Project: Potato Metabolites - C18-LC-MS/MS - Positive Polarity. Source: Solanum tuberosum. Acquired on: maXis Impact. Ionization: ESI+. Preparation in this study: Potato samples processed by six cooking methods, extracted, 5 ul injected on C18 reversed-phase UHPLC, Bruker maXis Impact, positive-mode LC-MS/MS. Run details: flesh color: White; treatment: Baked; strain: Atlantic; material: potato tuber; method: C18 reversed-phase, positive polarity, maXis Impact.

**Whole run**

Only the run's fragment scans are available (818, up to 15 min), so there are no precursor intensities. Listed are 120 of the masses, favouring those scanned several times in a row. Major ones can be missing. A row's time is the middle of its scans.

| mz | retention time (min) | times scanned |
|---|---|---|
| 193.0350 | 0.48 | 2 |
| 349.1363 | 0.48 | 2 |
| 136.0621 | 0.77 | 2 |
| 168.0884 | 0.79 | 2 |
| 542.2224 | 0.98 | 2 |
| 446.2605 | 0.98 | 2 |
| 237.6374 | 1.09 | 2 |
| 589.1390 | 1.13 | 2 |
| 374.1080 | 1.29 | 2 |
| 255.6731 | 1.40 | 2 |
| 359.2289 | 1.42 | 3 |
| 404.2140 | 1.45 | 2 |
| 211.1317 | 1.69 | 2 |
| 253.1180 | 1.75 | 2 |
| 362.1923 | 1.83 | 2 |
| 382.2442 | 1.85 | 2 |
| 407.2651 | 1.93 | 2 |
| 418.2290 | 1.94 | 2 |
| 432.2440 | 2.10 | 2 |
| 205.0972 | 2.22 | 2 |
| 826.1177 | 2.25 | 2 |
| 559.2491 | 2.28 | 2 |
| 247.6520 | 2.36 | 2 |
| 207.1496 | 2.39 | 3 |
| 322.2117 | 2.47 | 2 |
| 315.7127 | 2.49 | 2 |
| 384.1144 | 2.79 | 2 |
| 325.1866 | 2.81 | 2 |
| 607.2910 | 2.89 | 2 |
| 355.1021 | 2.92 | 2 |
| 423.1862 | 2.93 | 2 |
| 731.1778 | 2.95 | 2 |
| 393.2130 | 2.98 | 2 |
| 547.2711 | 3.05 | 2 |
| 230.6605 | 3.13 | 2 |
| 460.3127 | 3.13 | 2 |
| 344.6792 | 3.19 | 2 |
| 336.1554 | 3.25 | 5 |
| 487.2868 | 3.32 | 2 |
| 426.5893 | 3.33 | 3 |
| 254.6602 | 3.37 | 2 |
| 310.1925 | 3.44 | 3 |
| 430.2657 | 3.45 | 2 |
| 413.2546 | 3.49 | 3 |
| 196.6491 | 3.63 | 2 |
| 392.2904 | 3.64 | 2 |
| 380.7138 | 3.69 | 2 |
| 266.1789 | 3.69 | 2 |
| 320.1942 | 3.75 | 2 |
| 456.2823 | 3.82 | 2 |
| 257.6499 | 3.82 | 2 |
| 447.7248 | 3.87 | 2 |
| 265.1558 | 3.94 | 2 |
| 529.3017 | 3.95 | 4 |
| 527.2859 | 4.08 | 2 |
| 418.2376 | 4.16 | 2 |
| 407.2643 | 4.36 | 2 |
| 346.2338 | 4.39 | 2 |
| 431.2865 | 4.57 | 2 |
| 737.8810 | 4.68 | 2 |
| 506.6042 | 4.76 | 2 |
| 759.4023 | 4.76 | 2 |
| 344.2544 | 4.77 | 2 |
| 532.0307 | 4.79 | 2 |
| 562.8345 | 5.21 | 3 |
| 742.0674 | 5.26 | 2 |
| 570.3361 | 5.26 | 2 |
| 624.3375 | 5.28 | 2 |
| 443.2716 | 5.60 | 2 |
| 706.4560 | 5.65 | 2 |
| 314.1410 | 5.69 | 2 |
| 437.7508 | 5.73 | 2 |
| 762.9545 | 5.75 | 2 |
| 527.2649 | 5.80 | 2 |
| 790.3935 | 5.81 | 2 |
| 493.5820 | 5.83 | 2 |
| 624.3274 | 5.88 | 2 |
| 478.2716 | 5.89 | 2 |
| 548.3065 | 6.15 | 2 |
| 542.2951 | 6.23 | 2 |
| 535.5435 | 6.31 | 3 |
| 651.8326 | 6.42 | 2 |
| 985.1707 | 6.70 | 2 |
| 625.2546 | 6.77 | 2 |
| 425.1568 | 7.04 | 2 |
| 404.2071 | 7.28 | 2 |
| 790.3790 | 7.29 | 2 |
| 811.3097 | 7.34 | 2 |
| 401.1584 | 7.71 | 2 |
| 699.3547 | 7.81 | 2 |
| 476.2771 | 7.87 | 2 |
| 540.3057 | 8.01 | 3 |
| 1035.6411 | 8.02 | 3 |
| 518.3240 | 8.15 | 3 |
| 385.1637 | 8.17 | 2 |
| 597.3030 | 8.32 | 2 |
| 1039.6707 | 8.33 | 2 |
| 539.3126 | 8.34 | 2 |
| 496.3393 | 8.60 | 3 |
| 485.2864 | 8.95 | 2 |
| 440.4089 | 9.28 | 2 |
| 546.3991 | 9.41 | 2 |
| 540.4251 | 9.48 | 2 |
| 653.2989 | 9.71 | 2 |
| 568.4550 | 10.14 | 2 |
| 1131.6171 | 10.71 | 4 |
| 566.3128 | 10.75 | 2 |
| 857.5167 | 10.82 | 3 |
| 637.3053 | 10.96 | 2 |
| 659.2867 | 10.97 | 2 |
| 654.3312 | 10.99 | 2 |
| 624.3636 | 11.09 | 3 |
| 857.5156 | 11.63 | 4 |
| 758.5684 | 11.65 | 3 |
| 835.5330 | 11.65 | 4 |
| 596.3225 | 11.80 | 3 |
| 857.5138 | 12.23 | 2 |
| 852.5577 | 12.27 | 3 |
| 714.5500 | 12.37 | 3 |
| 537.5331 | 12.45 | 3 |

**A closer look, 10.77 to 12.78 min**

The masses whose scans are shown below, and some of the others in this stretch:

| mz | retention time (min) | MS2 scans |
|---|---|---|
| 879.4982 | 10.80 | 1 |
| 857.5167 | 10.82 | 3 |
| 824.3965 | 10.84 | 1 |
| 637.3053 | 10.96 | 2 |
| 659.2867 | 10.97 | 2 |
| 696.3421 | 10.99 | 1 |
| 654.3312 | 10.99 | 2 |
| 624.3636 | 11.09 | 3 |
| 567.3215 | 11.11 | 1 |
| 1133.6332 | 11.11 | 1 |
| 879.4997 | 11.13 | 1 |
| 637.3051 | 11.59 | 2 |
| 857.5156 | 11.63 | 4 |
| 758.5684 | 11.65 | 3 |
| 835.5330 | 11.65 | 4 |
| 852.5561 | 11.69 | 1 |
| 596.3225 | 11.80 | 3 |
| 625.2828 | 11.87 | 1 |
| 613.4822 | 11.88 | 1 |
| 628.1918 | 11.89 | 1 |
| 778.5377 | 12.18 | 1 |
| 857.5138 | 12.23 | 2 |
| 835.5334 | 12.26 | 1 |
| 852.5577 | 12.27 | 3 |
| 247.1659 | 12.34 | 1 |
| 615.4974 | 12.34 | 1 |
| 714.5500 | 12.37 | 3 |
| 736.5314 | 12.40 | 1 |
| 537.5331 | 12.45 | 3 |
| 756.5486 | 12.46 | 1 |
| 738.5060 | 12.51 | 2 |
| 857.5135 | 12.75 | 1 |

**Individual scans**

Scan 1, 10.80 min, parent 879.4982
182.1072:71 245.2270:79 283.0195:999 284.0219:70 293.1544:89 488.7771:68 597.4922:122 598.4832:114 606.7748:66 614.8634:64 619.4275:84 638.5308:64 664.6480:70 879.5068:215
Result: C45H77NaO13P+; most likely C45H77O13P as [M+Na]+. No structure assigned. (p = 0.74). Class: Glycerophospholipids.
Fragment ions: 245.2270 = C18H29+ | 293.1544 = C20H21O2+ | 879.5068 = C45H77NaO13P+ precursor

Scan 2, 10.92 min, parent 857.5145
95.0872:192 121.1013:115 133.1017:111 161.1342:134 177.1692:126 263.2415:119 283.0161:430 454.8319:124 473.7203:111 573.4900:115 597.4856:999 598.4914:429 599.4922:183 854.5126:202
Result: Comes out with scan 1, and together they fit one molecule, C45H77O13P, as [M+Na]+ there and [M+H]+ here. Tentatively the lipid PI 36:5 (C45H77O13P, [M+H]+). (p = 0.58).
Fragment ions: 121.1013 = C9H13+ | 133.1017 = C10H13+ | 283.0161 = C15H8O4P+ | 573.4900 = C37H65O4+

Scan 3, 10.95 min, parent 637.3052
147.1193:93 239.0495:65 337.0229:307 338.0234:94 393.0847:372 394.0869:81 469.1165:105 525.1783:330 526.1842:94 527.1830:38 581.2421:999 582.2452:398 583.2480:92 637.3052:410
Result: Best ion formula, uncertain: C33H51O8P2+. (p = 0.58).
Fragment ions: 337.0229 = C11H15O8P2+ | 393.0847 = C15H23O8P2+ | 469.1165 = C21H27O8P2+ | 525.1783 = C25H35O8P2+ | 581.2421 = C29H43O8P2+ (loss of C4H8) | 637.3052 = C33H51O8P2+ precursor
Possible structures for C33H50O8P2 [M+H]+ (probability): CC(C)(C)c1ccc(OP2(=O)OCC3(CO2)COP(=O)(Oc2ccc(C(C)(C)C)cc2C(C)(C)C)OC3)c(C(C)(C)C)c1 (47%) | none of these (53%)

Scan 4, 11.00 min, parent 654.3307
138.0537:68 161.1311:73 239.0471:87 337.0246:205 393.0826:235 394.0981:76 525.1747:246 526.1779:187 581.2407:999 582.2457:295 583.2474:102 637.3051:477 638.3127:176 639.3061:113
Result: Best ion formula, uncertain: C33H54NO8P2+. The call may need more than this one scan. (p = 0.64).
Fragment ions: 161.1311 = C12H17+ | 394.0981 = C18H22NO5P2+ | 526.1779 = C24H34NO8P2+ | 581.2407 = C29H43O8P2+ (loss of C4H11N) | 637.3051 = C33H51O8P2+ (loss of NH3) | 638.3127 = C33H52O8P2+• | 639.3061 = C32H51NO8P2+•
Possible structures for C33H50O8P2 [M+NH4]+ (probability): CC(C)(C)c1ccc(OP2(=O)OCC3(CO2)COP(=O)(Oc2ccc(C(C)(C)C)cc2C(C)(C)C)OC3)c(C(C)(C)C)c1 (30%) | none of these (70%)

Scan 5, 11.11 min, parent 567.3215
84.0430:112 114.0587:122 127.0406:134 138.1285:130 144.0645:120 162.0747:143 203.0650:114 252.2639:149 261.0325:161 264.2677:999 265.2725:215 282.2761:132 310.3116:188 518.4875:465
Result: By mass alone: 138.1285 C9H16N+.

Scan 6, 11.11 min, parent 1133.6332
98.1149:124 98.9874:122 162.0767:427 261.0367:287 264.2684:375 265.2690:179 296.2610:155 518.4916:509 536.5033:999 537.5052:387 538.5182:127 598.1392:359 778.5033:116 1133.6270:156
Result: No annotation.

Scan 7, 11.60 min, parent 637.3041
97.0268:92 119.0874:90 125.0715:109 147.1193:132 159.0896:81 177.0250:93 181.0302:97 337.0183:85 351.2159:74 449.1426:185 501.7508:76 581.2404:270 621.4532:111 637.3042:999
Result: Precursor loses C4H8 to 581.2404. By mass alone: 125.0715 C6H9N2O+.

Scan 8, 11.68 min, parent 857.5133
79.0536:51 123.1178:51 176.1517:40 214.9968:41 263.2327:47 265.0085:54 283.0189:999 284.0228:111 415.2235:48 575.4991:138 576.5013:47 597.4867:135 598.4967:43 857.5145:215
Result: C43H79NaO13P+; most likely C43H79O13P as [M+Na]+. No structure assigned. (p = 0.93). Class: Glycerophospholipids.
Fragment ions: 79.0536 = C6H7+ | 123.1178 = C9H15+ | 263.2327 = C16H32NaO+ | 857.5145 = C43H79NaO13P+ precursor

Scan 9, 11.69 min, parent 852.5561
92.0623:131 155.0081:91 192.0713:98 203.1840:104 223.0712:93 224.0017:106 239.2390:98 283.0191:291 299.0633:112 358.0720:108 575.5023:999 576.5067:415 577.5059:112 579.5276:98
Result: Appears at about the same time as scan 8, and together they fit one molecule, C43H79O13P, as [M+Na]+ there and [M+NH4]+ here. So this ion is probably C43H83NO13P+.
Fragment ions: 223.0712 = C8H16O5P+ | 283.0191 = C8H12O9P+ | 575.5023 = C37H67O4+

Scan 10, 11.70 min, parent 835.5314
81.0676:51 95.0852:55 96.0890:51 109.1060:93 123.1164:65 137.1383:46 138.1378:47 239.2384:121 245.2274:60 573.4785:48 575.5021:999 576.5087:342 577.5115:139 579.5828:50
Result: Comes out with scan 8, and together they fit one molecule, C43H79O13P, as [M+Na]+ there and [M+H]+ here. So this ion is probably C43H80O13P+.
Fragment ions: 95.0852 = C7H11+ | 123.1164 = C9H15+ | 239.2384 = C16H31O+ | 245.2274 = C18H29+ | 575.5021 = C37H67O4+ | 576.5087 = C37H68O4+•

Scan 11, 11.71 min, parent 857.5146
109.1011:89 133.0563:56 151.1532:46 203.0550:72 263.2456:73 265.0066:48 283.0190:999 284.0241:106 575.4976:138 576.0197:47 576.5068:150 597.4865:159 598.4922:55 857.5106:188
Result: C43H79NaO13P+; most likely C43H79O13P as [M+Na]+. No structure assigned. (p = 0.92). Class: Glycerophospholipids.
Fragment ions: 109.1011 = C8H13+ | 203.0550 = C8H11O6+ | 857.5106 = C43H79NaO13P+ precursor

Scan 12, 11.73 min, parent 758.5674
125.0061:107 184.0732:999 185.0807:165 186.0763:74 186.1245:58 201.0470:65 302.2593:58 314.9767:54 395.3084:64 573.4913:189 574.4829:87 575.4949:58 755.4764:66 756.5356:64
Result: phosphatidylcholine; PC 34:2; C42H80NO8P; [M+H]+.
Fragment ions: 184.0732 = C5H15NO4P+ | 185.0807 = C9H13O4+ | 574.4829 = C36H64NO4+

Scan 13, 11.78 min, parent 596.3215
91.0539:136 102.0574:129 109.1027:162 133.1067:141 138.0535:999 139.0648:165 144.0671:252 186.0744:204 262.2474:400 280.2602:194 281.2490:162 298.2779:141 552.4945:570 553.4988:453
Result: By mass alone: 91.0539 C7H7+.

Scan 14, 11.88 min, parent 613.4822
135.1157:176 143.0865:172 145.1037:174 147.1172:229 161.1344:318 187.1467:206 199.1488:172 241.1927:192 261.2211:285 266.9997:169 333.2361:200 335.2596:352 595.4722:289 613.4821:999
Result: C39H65O5+; most likely C39H64O5 as [M+H]+. No structure assigned.

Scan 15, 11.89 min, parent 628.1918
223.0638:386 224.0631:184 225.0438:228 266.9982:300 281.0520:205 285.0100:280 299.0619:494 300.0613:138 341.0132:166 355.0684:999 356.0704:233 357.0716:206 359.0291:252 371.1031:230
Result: Formula only (level 4): ion C27H34NO16+; adduct uncertain.
Fragment ions: 223.0638 = C14H9NO2+• | 266.9982 = C7H7O11+ | 285.0100 = C7H9O12+ | 299.0619 = C9H15O11+ | 300.0613 = C16H12O6+• | 341.0132 = C13H9O11+ | 359.0291 = C16H9NO9+•

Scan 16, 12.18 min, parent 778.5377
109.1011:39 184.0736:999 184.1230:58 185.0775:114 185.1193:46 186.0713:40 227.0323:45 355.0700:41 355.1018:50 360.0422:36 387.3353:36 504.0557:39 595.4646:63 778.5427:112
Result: [M+H]+ of PC 36:6, C44H76NO8P (rule-based lipid annotation). Sum composition; the individual chains are not resolved.
Fragment ions: 184.0736 = C5H15NO4P+ | 355.0700 = C19H16O5P+ | 778.5427 = C44H77NO8P+ precursor

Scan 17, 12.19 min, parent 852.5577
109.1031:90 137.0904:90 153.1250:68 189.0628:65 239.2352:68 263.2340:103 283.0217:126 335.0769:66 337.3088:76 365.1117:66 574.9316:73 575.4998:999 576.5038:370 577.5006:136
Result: phosphatidylinositol; PI 34:2; C43H79O13P; [M+NH4]+.
Fragment ions: 239.2352 = C16H31O+ | 335.0769 = C16H15O8+ | 337.3088 = C22H41O2+ | 575.4998 = C37H67O4+

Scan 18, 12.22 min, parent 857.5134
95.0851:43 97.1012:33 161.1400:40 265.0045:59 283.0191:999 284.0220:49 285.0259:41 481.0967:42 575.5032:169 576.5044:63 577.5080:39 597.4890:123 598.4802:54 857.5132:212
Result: Appears at about the same time as scan 17, and together they fit one molecule, C43H79O13P, as [M+NH4]+ there and [M+Na]+ here. So this ion is probably C43H79NaO13P+.
Fragment ions: 95.0851 = C7H11+ | 857.5132 = C43H79NaO13P+ precursor

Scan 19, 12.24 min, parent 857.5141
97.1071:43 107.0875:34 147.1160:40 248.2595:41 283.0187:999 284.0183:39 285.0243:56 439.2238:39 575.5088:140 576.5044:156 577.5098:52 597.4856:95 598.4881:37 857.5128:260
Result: Elutes with scan 17, and together they fit one molecule, C43H79O13P, as [M+NH4]+ there and [M+Na]+ here. So this ion is probably C43H79NaO13P+.
Fragment ions: 283.0187 = C6H13NaO9P+ | 857.5128 = C43H79NaO13P+ precursor

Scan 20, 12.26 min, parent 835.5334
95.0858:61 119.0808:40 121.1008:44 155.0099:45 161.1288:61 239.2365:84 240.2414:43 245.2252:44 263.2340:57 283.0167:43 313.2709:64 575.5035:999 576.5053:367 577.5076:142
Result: Comes out with scan 17, and together they fit one molecule, C43H79O13P, as [M+NH4]+ there and [M+H]+ here. That would make the ion C43H80O13P+.
Fragment ions: 95.0858 = C7H11+ | 121.1008 = C9H13+ | 155.0099 = C3H8O5P+ | 239.2365 = C16H31O+ | 245.2252 = C18H29+ | 283.0167 = C15H8O4P+ | 575.5035 = C37H67O4+

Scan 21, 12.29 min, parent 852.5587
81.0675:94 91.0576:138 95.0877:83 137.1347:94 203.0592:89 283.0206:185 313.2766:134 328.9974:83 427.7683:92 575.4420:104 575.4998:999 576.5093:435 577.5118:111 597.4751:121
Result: Best ion formula, uncertain: C43H83NO13P+. (p = 0.74). Class: Glycerophospholipids.
Fragment ions: 283.0206 = C8H12O9P+ | 313.2766 = C22H35N+• | 575.4420 = C32H64O6P+ | 575.4998 = C37H67O4+ | 597.4751 = C35H65O7+

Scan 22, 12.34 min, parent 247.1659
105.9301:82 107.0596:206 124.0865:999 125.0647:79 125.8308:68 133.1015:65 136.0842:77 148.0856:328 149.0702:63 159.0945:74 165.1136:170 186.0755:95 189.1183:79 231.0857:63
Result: Best ion formula, uncertain: C12H19N6+. This scan alone may not settle the call. (p = 0.89).
Fragment ions: 107.0596 = C6H7N2+ | 124.0865 = C6H10N3+ | 148.0856 = C8H10N3+ (loss of C4H9N3) | 165.1136 = C8H13N4+ (loss of C4H6N2)

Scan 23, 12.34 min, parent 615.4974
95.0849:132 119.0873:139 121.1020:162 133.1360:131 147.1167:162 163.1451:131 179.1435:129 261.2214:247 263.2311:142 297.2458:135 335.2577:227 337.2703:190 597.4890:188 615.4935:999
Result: C39H67O5+; most likely C39H66O5 as [M+H]+. No structure assigned.

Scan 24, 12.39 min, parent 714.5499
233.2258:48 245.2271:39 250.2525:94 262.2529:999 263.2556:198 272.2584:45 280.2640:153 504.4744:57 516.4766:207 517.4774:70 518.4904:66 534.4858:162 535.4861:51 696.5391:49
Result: Tentatively the lipid HexCer 34:2;O3 (C40H75NO9, [M+H]+). (p = 0.53).
Fragment ions: 233.2258 = C17H29+ | 250.2525 = C17H32N+ | 262.2529 = C18H32N+ | 272.2584 = C16H34NO2+ | 280.2640 = C18H34NO+ | 504.4744 = C33H62NO2+ | 516.4766 = C34H62NO2+ | 518.4904 = C34H64NO2+ | 534.4858 = C34H64NO3+ | 696.5391 = C40H74NO8+ (loss of H2O)

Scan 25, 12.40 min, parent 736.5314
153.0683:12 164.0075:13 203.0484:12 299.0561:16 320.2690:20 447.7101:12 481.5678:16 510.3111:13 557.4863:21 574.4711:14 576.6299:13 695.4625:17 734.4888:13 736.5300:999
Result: Elutes with scan 24, and the two masses fit one molecule, C40H75NO9, as [M+H]+ there and [M+Na]+ here. Tentatively the lipid HexCer 34:2;O3 (C40H75NO9, [M+Na]+). This ion alone may not settle the call. (p = 0.91).
Fragment ions: 164.0075 = C6H5NaO4+• | 557.4863 = C35H66NaO3+ | 736.5300 = C40H75NNaO9+ precursor

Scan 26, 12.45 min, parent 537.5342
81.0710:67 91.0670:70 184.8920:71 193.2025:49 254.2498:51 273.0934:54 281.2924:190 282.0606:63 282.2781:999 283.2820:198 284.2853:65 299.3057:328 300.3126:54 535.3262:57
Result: Tentatively N-[2-(hexadecanoylamino)ethyl]hexadecanamide, CCCCCCCCCCCCCCCC(=O)NCCNC(=O)CCCCCCCCCCCCCCC or a related isomer (C34H68N2O2, [M+H]+). This scan alone may not settle the call. (p = 0.70).
Fragment ions: 81.0710 = C6H9+ | 282.2781 = C18H36NO+ | 299.3057 = C18H39N2O+

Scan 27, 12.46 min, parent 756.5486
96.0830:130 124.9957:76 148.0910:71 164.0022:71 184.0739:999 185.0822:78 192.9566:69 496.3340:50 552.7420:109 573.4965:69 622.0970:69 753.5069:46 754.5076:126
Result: Probably PC 34:3, C42H78NO8P, as [M+H]+. (p = 0.76).
Fragment ions: 184.0739 = C5H15NO4P+

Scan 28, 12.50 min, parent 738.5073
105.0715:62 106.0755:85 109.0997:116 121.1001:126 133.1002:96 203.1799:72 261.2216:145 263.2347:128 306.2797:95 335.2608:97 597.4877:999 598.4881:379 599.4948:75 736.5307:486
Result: Lipid: PE 36:5 (C41H72NO8P, [M+H]+).
Fragment ions: 121.1001 = C9H13+ | 133.1002 = C10H13+ | 203.1799 = C15H23+ | 261.2216 = C18H29O+ | 263.2347 = C18H31O+ | 306.2797 = C20H36NO+ | 597.4877 = C39H65O4+

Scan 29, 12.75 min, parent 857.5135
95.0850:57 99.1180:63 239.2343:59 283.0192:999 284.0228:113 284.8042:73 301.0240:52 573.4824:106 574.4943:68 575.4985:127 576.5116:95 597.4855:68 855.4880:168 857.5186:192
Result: Probably PI 34:2, C43H79O13P, as [M+Na]+. (p = 0.74).
Fragment ions: 95.0850 = C7H11+ | 99.1180 = C7H15+ | 857.5186 = C43H79NaO13P+ precursor

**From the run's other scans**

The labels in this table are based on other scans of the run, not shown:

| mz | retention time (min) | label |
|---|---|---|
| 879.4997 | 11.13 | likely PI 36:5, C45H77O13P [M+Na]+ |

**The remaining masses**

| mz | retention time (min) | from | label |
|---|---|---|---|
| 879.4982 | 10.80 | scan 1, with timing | probably [M+Na]+ of the molecule that gives 857.5167 (tentatively PI 36:5) |
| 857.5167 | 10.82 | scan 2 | tentatively PI 36:5, C45H77O13P [M+H]+ |
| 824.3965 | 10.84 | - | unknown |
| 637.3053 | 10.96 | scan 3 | tentatively C33H51O8P2+ |
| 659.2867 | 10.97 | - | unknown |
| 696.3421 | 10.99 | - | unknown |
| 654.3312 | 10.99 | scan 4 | tentatively C33H54NO8P2+ |
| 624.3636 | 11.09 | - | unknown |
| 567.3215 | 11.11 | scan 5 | unknown |
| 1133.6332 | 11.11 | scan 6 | unknown |
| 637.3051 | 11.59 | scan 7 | unknown |
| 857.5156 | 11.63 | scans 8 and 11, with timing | probably [M+Na]+ of the molecule that gives 835.5330 (C43H79O13P) |
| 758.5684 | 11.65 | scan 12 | PC 34:2, C42H80NO8P [M+H]+ |
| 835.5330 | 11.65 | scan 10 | probably C43H79O13P [M+H]+ |
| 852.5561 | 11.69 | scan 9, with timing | probably [M+NH4]+ of the molecule that gives 835.5330 (C43H79O13P) |
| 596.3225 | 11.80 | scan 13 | unknown |
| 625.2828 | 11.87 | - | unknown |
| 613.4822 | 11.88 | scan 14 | probably C39H64O5 [M+H]+ |
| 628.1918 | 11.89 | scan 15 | C27H34NO16+ |
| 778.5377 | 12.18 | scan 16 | PC 36:6, C44H76NO8P [M+H]+ |
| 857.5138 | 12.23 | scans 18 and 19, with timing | probably [M+Na]+ of the molecule that gives 852.5577 (PI 34:2) |
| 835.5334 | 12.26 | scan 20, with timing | probably [M+H]+ of the molecule that gives 852.5577 (PI 34:2) |
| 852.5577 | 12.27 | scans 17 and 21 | PI 34:2, C43H79O13P [M+NH4]+ |
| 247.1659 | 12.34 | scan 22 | tentatively C12H19N6+ |
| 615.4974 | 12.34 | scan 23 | probably C39H66O5 [M+H]+ |
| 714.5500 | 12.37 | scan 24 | tentatively HexCer 34:2;O3, C40H75NO9 [M+H]+ |
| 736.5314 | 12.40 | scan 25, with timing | probably [M+Na]+ of the molecule that gives 714.5500 (tentatively HexCer 34:2;O3) |
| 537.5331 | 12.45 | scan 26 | tentatively N-[2-(hexadecanoylamino)ethyl]hexadecanamide or an isomer, C34H68N2O2 [M+H]+, usually a lab contaminant |
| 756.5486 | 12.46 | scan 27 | likely PC 34:3, C42H78NO8P [M+H]+ |
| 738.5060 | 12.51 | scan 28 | PE 36:5, C41H72NO8P [M+H]+ |
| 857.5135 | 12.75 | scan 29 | likely PI 34:2, C43H79O13P [M+Na]+ |

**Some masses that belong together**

- At 10.82 min, 2 masses probably come from one molecule, tentatively PI 36:5 (C45H77O13P): 857.5167 [M+H]+ and 879.4982 [M+Na]+.
- At 11.65 min, 3 masses probably come from one molecule, C43H79O13P: 835.5330 [M+H]+, 857.5156 [M+Na]+ and 852.5561 [M+NH4]+.
- At 12.27 min, 3 masses probably come from one molecule, PI 34:2 (C43H79O13P): 852.5577 [M+NH4]+, 835.5334 [M+H]+ and 857.5138 [M+Na]+.
- At 12.37 min, 2 masses probably come from one molecule, tentatively HexCer 34:2;O3 (C40H75NO9): 714.5500 [M+H]+ and 736.5314 [M+Na]+.